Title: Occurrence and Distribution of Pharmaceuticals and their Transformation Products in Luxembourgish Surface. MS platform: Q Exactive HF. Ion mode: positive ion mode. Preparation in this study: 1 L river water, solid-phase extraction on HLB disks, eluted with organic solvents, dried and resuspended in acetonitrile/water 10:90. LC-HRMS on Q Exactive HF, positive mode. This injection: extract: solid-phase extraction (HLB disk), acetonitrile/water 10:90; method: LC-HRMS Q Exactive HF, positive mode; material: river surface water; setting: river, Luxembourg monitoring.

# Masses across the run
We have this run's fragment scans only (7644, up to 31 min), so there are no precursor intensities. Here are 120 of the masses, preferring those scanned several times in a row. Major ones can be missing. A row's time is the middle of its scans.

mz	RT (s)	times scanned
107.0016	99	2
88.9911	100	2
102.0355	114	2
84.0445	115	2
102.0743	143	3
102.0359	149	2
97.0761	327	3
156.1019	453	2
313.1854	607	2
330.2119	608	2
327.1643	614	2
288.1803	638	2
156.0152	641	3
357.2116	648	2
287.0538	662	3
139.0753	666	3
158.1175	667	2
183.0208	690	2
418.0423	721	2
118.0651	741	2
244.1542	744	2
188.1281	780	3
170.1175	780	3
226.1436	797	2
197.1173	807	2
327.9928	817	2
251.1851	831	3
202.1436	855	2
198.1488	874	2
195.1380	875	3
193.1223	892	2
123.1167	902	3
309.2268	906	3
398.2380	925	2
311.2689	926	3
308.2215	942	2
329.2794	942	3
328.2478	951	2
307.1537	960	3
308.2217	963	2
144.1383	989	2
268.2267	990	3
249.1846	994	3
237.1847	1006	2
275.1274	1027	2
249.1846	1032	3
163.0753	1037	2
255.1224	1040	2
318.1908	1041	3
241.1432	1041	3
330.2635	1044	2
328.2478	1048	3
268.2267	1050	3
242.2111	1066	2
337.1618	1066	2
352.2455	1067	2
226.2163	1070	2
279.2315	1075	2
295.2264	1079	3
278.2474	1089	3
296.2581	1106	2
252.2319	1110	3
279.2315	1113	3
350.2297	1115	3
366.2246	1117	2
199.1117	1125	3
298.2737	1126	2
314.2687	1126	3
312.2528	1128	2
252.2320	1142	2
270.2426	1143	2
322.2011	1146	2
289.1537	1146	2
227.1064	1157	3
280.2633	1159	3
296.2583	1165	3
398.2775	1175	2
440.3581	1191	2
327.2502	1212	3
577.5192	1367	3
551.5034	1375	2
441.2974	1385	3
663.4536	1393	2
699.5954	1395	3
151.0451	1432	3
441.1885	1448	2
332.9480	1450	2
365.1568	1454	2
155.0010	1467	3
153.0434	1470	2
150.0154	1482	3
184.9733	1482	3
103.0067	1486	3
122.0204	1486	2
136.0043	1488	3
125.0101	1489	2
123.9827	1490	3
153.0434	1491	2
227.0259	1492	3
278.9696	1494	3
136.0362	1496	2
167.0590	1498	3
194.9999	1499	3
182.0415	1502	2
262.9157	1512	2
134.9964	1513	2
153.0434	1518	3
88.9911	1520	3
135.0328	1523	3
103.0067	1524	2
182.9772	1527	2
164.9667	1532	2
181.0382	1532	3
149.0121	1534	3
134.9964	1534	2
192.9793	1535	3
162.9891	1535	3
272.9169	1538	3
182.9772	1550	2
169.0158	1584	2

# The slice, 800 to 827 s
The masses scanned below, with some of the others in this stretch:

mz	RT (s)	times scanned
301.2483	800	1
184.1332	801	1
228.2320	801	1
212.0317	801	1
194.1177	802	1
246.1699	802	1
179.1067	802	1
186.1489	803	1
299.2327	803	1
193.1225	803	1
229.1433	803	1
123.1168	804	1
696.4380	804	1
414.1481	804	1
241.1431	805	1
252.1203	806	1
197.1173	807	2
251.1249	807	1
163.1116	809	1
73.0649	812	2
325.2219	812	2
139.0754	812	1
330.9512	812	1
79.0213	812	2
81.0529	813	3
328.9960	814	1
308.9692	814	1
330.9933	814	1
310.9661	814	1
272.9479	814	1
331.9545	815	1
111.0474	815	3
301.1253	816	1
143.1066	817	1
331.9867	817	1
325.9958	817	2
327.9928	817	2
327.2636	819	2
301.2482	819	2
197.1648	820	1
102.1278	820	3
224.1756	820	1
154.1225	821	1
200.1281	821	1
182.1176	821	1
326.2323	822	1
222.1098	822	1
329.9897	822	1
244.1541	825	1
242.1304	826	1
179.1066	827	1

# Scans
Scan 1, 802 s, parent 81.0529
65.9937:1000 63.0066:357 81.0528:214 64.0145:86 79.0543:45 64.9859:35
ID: Best ion formula, uncertain: C5H6N+. What was isolated is the M+1 isotope of that ion.

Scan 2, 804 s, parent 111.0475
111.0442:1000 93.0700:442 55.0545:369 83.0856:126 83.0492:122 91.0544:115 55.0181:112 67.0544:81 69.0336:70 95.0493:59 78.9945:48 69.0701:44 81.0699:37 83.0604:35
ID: No formula scored well. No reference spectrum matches.

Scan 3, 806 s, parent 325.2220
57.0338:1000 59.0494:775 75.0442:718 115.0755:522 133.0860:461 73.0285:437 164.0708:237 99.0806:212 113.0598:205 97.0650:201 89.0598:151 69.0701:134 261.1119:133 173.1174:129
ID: Ion C15H33O7+, likely [M+H]+ of C15H32O7; structure open.
Chance of each structure for C15H32O7 [M+H]+: CC(O)COCC(COCC(C)OCC(C)O)OCC(C)O, p=24% | not listed, p=76%
Assigned peaks: m/z 57.0338 C3H5O+ | m/z 59.0494 C3H7O+ | m/z 69.0701 C5H9+ | m/z 73.0285 C3H5O2+ | m/z 75.0442 C3H7O2+ | m/z 89.0598 C4H9O2+ | m/z 97.0650 C6H9O+ | m/z 99.0806 C6H11O+ | m/z 113.0598 C6H9O2+ | m/z 115.0755 C6H11O2+ | m/z 133.0860 C6H13O3+ | m/z 173.1174 C9H17O3+

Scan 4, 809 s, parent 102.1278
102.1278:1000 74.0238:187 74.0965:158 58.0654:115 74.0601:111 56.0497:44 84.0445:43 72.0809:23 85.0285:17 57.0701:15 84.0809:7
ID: Ion C6H16N+, likely [M+H]+ of C6H15N; structure open.

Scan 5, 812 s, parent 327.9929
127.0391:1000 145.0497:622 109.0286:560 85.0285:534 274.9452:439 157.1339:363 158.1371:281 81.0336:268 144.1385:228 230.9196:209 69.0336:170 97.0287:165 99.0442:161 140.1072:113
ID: Low-mass fragments fit 127.0391 C6H7O3+, 109.0286 C6H5O2+, 99.0442 C5H7O2+, 97.0287 C5H5O2+, 85.0285 C4H5O2+, 81.0336 C5H5O+, 69.0336 C4H5O+. No formula scored well. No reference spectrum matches.

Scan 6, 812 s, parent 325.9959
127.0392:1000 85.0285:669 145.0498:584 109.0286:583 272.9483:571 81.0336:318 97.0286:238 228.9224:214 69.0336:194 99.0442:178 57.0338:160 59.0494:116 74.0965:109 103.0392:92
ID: Tentatively Chloralose, OCC(O)C1OC2OC(C(Cl)(Cl)Cl)OC2C1O or a related isomer (C8H11Cl3O6, [M+NH4]+).
Chance of each structure for C8H11Cl3O6 [M+NH4]+: Chloralose, OCC(O)C1OC2OC(C(Cl)(Cl)Cl)OC2C1O, p=24% | not listed, p=76%
Assigned peaks: m/z 57.0338 C3H5O+ | m/z 59.0494 C3H7O+ | m/z 69.0336 C4H5O+ | m/z 81.0336 C5H5O+ | m/z 85.0285 C4H5O2+ | m/z 97.0286 C5H5O2+ | m/z 99.0442 C5H7O2+ | m/z 103.0392 C4H7O3+ | m/z 109.0286 C6H5O2+ | m/z 127.0392 C6H7O3+ | m/z 145.0498 C6H9O4+ | m/z 228.9224 C6H4Cl3O3+ | m/z 272.9483 C8H8Cl3O4+ (2 H2O + NH3 lost)

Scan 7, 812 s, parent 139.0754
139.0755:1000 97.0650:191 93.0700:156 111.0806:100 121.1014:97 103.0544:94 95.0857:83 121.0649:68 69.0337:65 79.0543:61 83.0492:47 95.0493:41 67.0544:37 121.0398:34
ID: Ion formula C8H11O2+; adduct and structure open.
Chance of each structure for C8H10O2 [M+H]+: 2-Acetyl-3,5-dimethylfuran, CC(=O)c1oc(C)cc1C, p=4% | 3-Acetyl-2,5-dimethylfuran, CC(=O)c1cc(C)oc1C, p=4% | 1-(4,5-dimethylfuran-2-yl)ethanone, CC(=O)c1cc(C)c(C)o1, p=4% | [(E)-hex-2-en-4-ynyl] acetate, CC#CC=CCOC(C)=O, p=3% | not listed, p=85%
Assigned peaks: m/z 67.0544 C5H7+ (C3H4O2 lost) | m/z 69.0337 C4H5O+ (C4H6O lost) | m/z 79.0543 C6H7+ (C2H4O2 lost) | m/z 83.0492 C5H7O+ (C3H4O lost) | m/z 93.0700 C7H9+ (CH2O2 lost) | m/z 95.0493 C6H7O+ (C2H4O lost) | m/z 95.0857 C7H11+ (CO2 lost) | m/z 97.0650 C6H9O+ (C2H2O lost) | m/z 103.0544 C8H7+ (2 H2O lost) | m/z 111.0806 C7H11O+ (CO lost) | m/z 121.0649 C8H9O+ (H2O lost) | m/z 139.0755 C8H11O2+ precursor

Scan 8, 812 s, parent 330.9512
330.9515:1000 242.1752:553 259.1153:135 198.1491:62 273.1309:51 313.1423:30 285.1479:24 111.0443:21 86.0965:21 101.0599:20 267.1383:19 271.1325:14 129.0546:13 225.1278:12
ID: Appears at about the same time as scan 6, and together they fit one molecule, C8H11Cl3O6, as [M+NH4]+ there and [M+Na]+ here. So this ion is probably C8H11Cl3NaO6+.

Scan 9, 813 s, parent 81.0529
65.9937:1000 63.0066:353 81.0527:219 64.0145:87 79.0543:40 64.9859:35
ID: Best ion formula, uncertain: C5H6N+. What was isolated is the M+1 isotope of that ion.

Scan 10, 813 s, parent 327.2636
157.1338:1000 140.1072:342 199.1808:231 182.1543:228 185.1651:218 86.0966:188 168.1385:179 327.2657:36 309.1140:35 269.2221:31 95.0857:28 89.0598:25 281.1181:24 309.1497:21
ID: Ion C18H35N2O3+, likely [M+H]+ of C18H34N2O3; structure open.
Assigned peaks: m/z 86.0966 C5H12N+ | m/z 140.1072 C8H14NO+ | m/z 157.1338 C8H17N2O+ | m/z 168.1385 C10H18NO+ | m/z 182.1543 C11H20NO+ | m/z 185.1651 C10H21N2O+ | m/z 199.1808 C11H23N2O+ | m/z 327.2657 C18H35N2O3+ precursor

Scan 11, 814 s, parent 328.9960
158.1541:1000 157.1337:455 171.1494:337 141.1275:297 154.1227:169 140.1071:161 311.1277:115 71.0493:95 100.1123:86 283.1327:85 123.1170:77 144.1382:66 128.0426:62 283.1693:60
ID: Low-mass fragments fit 123.1170 C9H15+, 100.1123 C6H14N+, 71.0493 C4H7O+. No formula scored well. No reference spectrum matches.

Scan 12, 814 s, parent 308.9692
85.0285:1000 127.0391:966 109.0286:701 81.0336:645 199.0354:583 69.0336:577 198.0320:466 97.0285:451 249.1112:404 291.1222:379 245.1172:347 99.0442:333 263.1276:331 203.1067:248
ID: Tentatively Chloralose, OCC(O)C1OC2OC(C(Cl)(Cl)Cl)OC2C1O or a related isomer (C8H11Cl3O6, [M+H]+).
Chance of each structure for C8H11Cl3O6 [M+H]+: Chloralose, OCC(O)C1OC2OC(C(Cl)(Cl)Cl)OC2C1O, p=25% | not listed, p=75%
Assigned peaks: m/z 69.0336 C4H5O+ | m/z 81.0336 C5H5O+ | m/z 85.0285 C4H5O2+ | m/z 97.0285 C5H5O2+ | m/z 99.0442 C5H7O2+ | m/z 109.0286 C6H5O2+ | m/z 127.0391 C6H7O3+

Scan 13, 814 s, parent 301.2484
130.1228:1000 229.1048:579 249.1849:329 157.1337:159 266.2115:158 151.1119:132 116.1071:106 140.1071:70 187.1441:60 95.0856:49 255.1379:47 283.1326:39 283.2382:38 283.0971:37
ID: Best ion formula, uncertain: C16H33N2O3+.
Assigned peaks: m/z 95.0856 C7H11+ | m/z 116.1071 C6H14NO+ | m/z 130.1228 C7H16NO+ | m/z 140.1071 C8H14NO+ | m/z 151.1119 C10H15O+ | m/z 157.1337 C8H17N2O+ | m/z 187.1441 C9H19N2O2+ | m/z 266.2115 C16H28NO2+ (H2O + NH3 lost)

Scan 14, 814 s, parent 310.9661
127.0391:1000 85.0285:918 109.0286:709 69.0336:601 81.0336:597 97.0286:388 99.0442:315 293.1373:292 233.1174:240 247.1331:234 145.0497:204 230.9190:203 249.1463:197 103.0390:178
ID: Best ion formula, uncertain: C8H12Cl3O6+. What was isolated is the M+2 isotope of that ion.

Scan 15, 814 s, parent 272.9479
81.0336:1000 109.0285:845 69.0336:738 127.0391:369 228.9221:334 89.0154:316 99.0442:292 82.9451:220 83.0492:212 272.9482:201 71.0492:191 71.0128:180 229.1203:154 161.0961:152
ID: Ion C8H8Cl3O4+, likely [M+H]+ of C8H7Cl3O4; structure open.
Chance of each structure for C8H11Cl3O6 [M+H-2H2O]+: Chloralose, OCC(O)C1OC2OC(C(Cl)(Cl)Cl)OC2C1O, p=17% | not listed, p=83%
Assigned peaks: m/z 69.0336 C4H5O+ | m/z 71.0128 C3H3O2+ | m/z 71.0492 C4H7O+ | m/z 81.0336 C5H5O+ | m/z 82.9451 CHCl2+ | m/z 83.0492 C5H7O+ | m/z 89.0154 C4H6Cl+ | m/z 99.0442 C5H7O2+ | m/z 109.0285 C6H5O2+ | m/z 127.0391 C6H7O3+ | m/z 228.9221 C6H4Cl3O3+ (C2H4O lost) | m/z 272.9482 C8H8Cl3O4+ precursor

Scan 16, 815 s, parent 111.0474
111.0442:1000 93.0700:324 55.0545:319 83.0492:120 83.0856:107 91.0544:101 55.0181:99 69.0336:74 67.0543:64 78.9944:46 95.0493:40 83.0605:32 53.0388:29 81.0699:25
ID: No formula scored well. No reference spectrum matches.

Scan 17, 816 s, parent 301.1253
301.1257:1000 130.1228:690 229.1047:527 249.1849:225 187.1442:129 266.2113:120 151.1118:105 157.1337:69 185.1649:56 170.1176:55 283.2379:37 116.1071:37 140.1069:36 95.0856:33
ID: Low-mass fragments fit 151.1118 C10H15O+, 130.1228 C7H16NO+, 116.1071 C6H14NO+. No formula scored well. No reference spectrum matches.

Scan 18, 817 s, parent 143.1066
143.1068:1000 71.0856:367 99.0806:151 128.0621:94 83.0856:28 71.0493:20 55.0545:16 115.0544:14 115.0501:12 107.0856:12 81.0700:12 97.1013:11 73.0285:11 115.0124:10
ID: Ion formula C8H15O2+; adduct and structure open.
Assigned peaks: m/z 55.0545 C4H7+ (C4H8O2 lost) | m/z 71.0493 C4H7O+ (C4H8O lost) | m/z 71.0856 C5H11+ (C3H4O2 lost) | m/z 83.0856 C6H11+ (C2H4O2 lost) | m/z 99.0806 C6H11O+ (C2H4O lost) | m/z 143.1068 C8H15O2+ precursor

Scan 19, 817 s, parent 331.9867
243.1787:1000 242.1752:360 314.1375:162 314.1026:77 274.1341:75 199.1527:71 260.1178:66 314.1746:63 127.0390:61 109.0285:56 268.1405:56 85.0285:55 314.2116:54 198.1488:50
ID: Low-mass fragments fit 127.0390 C6H7O3+, 109.0285 C6H5O2+, 85.0285 C4H5O2+. No formula scored well. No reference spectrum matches.

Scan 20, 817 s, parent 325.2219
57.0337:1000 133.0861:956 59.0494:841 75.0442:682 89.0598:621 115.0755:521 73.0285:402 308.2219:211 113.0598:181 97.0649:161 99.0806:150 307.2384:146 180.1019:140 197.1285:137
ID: Ion C15H33O7+, likely [M+H]+ of C15H32O7; structure open.
Assigned peaks: m/z 57.0337 C3H5O+ | m/z 59.0494 C3H7O+ | m/z 73.0285 C3H5O2+ | m/z 75.0442 C3H7O2+ | m/z 89.0598 C4H9O2+ | m/z 97.0649 C6H9O+ | m/z 99.0806 C6H11O+ | m/z 113.0598 C6H9O2+ | m/z 115.0755 C6H11O2+ | m/z 133.0861 C6H13O3+

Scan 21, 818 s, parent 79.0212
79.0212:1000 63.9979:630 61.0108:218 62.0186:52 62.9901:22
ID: Best structure, with high confidence: Dimethyl sulfoxide, C[S+](C)[O-] (C2H6OS, [M+H]+).
Chance of each structure for C2H6OS [M+H]+: Dimethyl sulfoxide, C[S+](C)[O-], p=90% | not listed, p=10%
Assigned peaks: m/z 61.0108 C2H5S+ (H2O lost) | m/z 79.0212 C2H7OS+ precursor

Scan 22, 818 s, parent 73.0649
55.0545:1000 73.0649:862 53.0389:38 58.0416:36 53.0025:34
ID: Ion C4H9O+, likely [M+H]+ of C4H8O; structure open. Likely class: Organooxygen compounds.
Chance of each structure for C4H8O [M+H]+: Butanone, CCC(C)=O, p=47% | 2-methylpropanal, CC(C)C=O, p=11% | not listed, p=42%
Assigned peaks: m/z 55.0545 C4H7+ (H2O lost) | m/z 73.0649 C4H9O+ precursor

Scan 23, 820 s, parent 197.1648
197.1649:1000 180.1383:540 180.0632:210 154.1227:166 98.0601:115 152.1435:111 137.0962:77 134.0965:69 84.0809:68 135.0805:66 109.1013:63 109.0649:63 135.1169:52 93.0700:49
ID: Best ion formula, uncertain: C11H21N2O+.
Assigned peaks: m/z 84.0809 C5H10N+ | m/z 93.0700 C7H9+ | m/z 98.0601 C5H8NO+ (C6H13N lost) | m/z 109.0649 C7H9O+ (C4H12N2 lost) | m/z 109.1013 C8H13+ (C3H8N2O lost) | m/z 134.0965 C9H12N+ | m/z 135.1169 C10H15+ (CH6N2O lost) | m/z 137.0962 C9H13O+ (C2H8N2 lost) | m/z 152.1435 C10H18N+ (CH3NO lost) | m/z 154.1227 C9H16NO+ (C2H5N lost) | m/z 180.1383 C11H18NO+ (NH3 lost) | m/z 197.1649 C11H21N2O+ precursor

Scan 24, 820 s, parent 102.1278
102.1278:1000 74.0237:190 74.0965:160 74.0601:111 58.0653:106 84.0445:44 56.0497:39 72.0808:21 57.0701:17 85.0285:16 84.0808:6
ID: Ion C6H16N+, likely [M+H]+ of C6H15N; structure open.

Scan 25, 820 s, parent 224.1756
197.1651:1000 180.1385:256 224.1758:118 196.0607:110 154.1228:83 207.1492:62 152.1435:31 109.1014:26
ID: Ion C12H22N3O+, likely [M+H]+ of C12H21N3O; structure open.
Assigned peaks: m/z 154.1228 C9H16NO+ (C3H6N2 lost) | m/z 180.1385 C11H18NO+ (CH4N2 lost) | m/z 197.1651 C11H21N2O+ (HCN lost) | m/z 207.1492 C12H19N2O+ (NH3 lost) | m/z 224.1758 C12H22N3O+ precursor

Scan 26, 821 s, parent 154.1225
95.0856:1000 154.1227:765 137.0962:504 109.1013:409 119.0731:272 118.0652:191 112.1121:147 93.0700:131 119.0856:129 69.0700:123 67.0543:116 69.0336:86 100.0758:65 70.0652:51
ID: Ion formula C9H16NO+; adduct and structure open.
Assigned peaks: m/z 67.0543 C5H7+ (C4H9NO lost) | m/z 69.0336 C4H5O+ (C5H11N lost) | m/z 69.0700 C5H9+ (C4H7NO lost) | m/z 70.0652 C4H8N+ (C5H8O lost) | m/z 93.0700 C7H9+ (C2H7NO lost) | m/z 95.0856 C7H11+ (C2H5NO lost) | m/z 100.0758 C5H10NO+ (C4H6 lost) | m/z 109.1013 C8H13+ (CH3NO lost) | m/z 112.1121 C7H14N+ (C2H2O lost) | m/z 119.0856 C9H11+ (H2O + NH3 lost) | m/z 137.0962 C9H13O+ (NH3 lost) | m/z 154.1227 C9H16NO+ precursor

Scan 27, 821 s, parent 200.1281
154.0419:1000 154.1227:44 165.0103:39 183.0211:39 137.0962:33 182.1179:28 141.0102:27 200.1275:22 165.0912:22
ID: Best ion formula, uncertain: C10H18NO3+. Some main peaks are unassigned, so the spectrum may be mixed.

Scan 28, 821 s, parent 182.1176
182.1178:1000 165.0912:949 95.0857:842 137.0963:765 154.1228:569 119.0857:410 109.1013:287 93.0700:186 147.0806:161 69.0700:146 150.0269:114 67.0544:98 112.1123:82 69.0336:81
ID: Ion formula C10H16NO2+; adduct and structure open.
Assigned peaks: m/z 67.0544 C5H7+ | m/z 69.0336 C4H5O+ | m/z 69.0700 C5H9+ | m/z 93.0700 C7H9+ (C3H7NO2 lost) | m/z 95.0857 C7H11+ (C3H5NO2 lost) | m/z 109.1013 C8H13+ (C2H3NO2 lost) | m/z 112.1123 C7H14N+ (C3H2O2 lost) | m/z 119.0857 C9H11+ (CH5NO2 lost) | m/z 137.0963 C9H13O+ (CH3NO lost) | m/z 147.0806 C10H11O+ (H2O + NH3 lost) | m/z 154.1228 C9H16NO+ (CO lost) | m/z 165.0912 C10H13O2+ (NH3 lost) | m/z 182.1178 C10H16NO2+ precursor

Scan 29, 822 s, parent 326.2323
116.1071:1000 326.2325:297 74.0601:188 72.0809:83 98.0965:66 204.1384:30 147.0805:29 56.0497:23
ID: Level 2: Bisoprolol | C18H31NO4 | [M+H]+ | CC(C)NCC(O)COc1ccc(COCCOC(C)C)cc1 A positional isomer or stereoisomer could give the same spectrum. Belongs to Benzene and substituted derivatives.
Assigned peaks: m/z 56.0497 C3H6N+ | m/z 72.0809 C4H10N+ (*CNC(C)C) | m/z 74.0601 C3H8NO+ | m/z 98.0965 C6H12N+ | m/z 116.1071 C6H14NO+ (*CC(O)CNC(C)C) | m/z 147.0805 C10H11O+ | m/z 326.2325 C18H32NO4+ precursor

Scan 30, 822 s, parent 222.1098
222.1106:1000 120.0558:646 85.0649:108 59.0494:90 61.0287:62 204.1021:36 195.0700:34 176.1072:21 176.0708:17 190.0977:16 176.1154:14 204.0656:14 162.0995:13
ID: Best ion formula, uncertain: C10H17NNaO3+. This ion alone may not settle the call.

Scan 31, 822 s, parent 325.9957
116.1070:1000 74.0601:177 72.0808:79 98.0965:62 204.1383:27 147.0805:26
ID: Ion formula C8H15Cl3NO6+; adduct and structure open. A better scan would help confirm this.

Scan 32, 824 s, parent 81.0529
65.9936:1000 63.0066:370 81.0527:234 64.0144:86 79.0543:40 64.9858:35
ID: Best ion formula, uncertain: C5H6N+. What was isolated is the M+1 isotope of that ion.

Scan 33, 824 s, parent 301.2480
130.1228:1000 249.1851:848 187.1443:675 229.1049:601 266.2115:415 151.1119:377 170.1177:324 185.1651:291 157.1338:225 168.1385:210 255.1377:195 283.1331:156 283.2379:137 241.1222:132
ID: Best ion formula, uncertain: C16H33N2O3+.
Assigned peaks: m/z 130.1228 C7H16NO+ | m/z 151.1119 C10H15O+ | m/z 157.1338 C8H17N2O+ | m/z 168.1385 C10H18NO+ | m/z 170.1177 C9H16NO2+ | m/z 185.1651 C10H21N2O+ | m/z 187.1443 C9H19N2O2+ | m/z 266.2115 C16H28NO2+ (H2O + NH3 lost) | m/z 283.2379 C16H31N2O2+ (H2O lost)

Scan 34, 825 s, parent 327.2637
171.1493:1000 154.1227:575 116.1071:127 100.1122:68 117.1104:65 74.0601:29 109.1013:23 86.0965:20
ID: Ion formula C18H35N2O3+; adduct and structure open.
Assigned peaks: m/z 100.1122 C6H14N+ | m/z 116.1071 C6H14NO+ | m/z 154.1227 C9H16NO+ | m/z 171.1493 C9H19N2O+

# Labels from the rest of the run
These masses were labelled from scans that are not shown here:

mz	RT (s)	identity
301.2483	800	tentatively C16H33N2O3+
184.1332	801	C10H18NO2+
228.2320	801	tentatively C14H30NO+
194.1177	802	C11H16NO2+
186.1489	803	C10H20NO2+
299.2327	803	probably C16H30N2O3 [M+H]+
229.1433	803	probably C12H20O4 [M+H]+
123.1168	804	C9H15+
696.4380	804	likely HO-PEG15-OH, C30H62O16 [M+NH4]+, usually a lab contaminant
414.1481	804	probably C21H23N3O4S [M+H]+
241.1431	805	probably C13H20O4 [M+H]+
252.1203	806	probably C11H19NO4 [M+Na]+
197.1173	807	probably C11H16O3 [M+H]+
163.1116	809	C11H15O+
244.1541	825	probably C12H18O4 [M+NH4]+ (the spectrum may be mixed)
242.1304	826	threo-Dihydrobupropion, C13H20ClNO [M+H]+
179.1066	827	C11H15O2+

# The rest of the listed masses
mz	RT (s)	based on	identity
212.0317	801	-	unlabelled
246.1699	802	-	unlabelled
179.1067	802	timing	probably [M+H-H2O]+ of the molecule that gives 197.1173 (C11H16O3)
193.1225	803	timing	probably [M+H-2H2O]+ of the molecule that gives 229.1433 (C12H20O4)
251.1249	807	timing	probably [M+Na]+ of the molecule that gives 229.1433 (C12H20O4)
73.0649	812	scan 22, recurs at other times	probably C4H8O [M+H]+ (perhaps background, or a peak's tail)
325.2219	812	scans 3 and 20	probably C15H32O7 [M+H]+
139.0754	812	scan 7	C8H11O2+
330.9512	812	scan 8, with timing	probably [M+Na]+ of the molecule that gives 308.9692 (tentatively Chloralose or an isomer)
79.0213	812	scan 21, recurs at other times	Dimethyl sulfoxide, C2H6OS [M+H]+, usually a lab contaminant (perhaps background, or a peak's tail)
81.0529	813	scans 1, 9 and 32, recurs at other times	perhaps an isotope peak of C5H6N+ (perhaps background, or a peak's tail)
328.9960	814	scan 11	unlabelled
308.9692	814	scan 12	tentatively Chloralose or an isomer, C8H11Cl3O6 [M+H]+
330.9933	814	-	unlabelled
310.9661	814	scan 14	perhaps an isotope peak of C8H12Cl3O6+
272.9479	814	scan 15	probably C8H7Cl3O4 [M+H]+
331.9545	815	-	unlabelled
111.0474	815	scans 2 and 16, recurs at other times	unlabelled (perhaps background, or a peak's tail)
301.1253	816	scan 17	unlabelled
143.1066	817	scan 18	C8H15O2+
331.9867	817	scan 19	unlabelled
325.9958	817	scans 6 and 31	tentatively Chloralose or an isomer, C8H11Cl3O6 [M+NH4]+
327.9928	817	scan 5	unlabelled
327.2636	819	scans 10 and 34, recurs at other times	probably C18H34N2O3 [M+H]+ (perhaps background, or a peak's tail)
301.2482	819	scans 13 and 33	tentatively C16H33N2O3+
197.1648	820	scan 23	tentatively C11H21N2O+
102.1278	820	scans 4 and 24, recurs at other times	probably C6H15N [M+H]+ (perhaps background, or a peak's tail)
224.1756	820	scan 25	probably C12H21N3O [M+H]+
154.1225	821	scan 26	C9H16NO+
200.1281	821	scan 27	tentatively C10H18NO3+ (the spectrum may be mixed)
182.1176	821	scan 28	C10H16NO2+
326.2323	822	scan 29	putatively Bisoprolol, C18H31NO4 [M+H]+
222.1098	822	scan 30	tentatively C10H17NNaO3+
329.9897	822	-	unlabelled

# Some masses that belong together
- At 803 s, 3 masses probably come from one molecule, C12H20O4: 229.1433 [M+H]+, 251.1249 [M+Na]+ and 193.1225 [M+H-2H2O]+.
- At 807 s, 2 masses probably come from one molecule, C11H16O3: 197.1173 [M+H]+ and 179.1067 [M+H-H2O]+.
- At 814 s, 2 masses probably come from one molecule, tentatively Chloralose or an isomer (C8H11Cl3O6): 308.9692 [M+H]+ and 330.9512 [M+Na]+.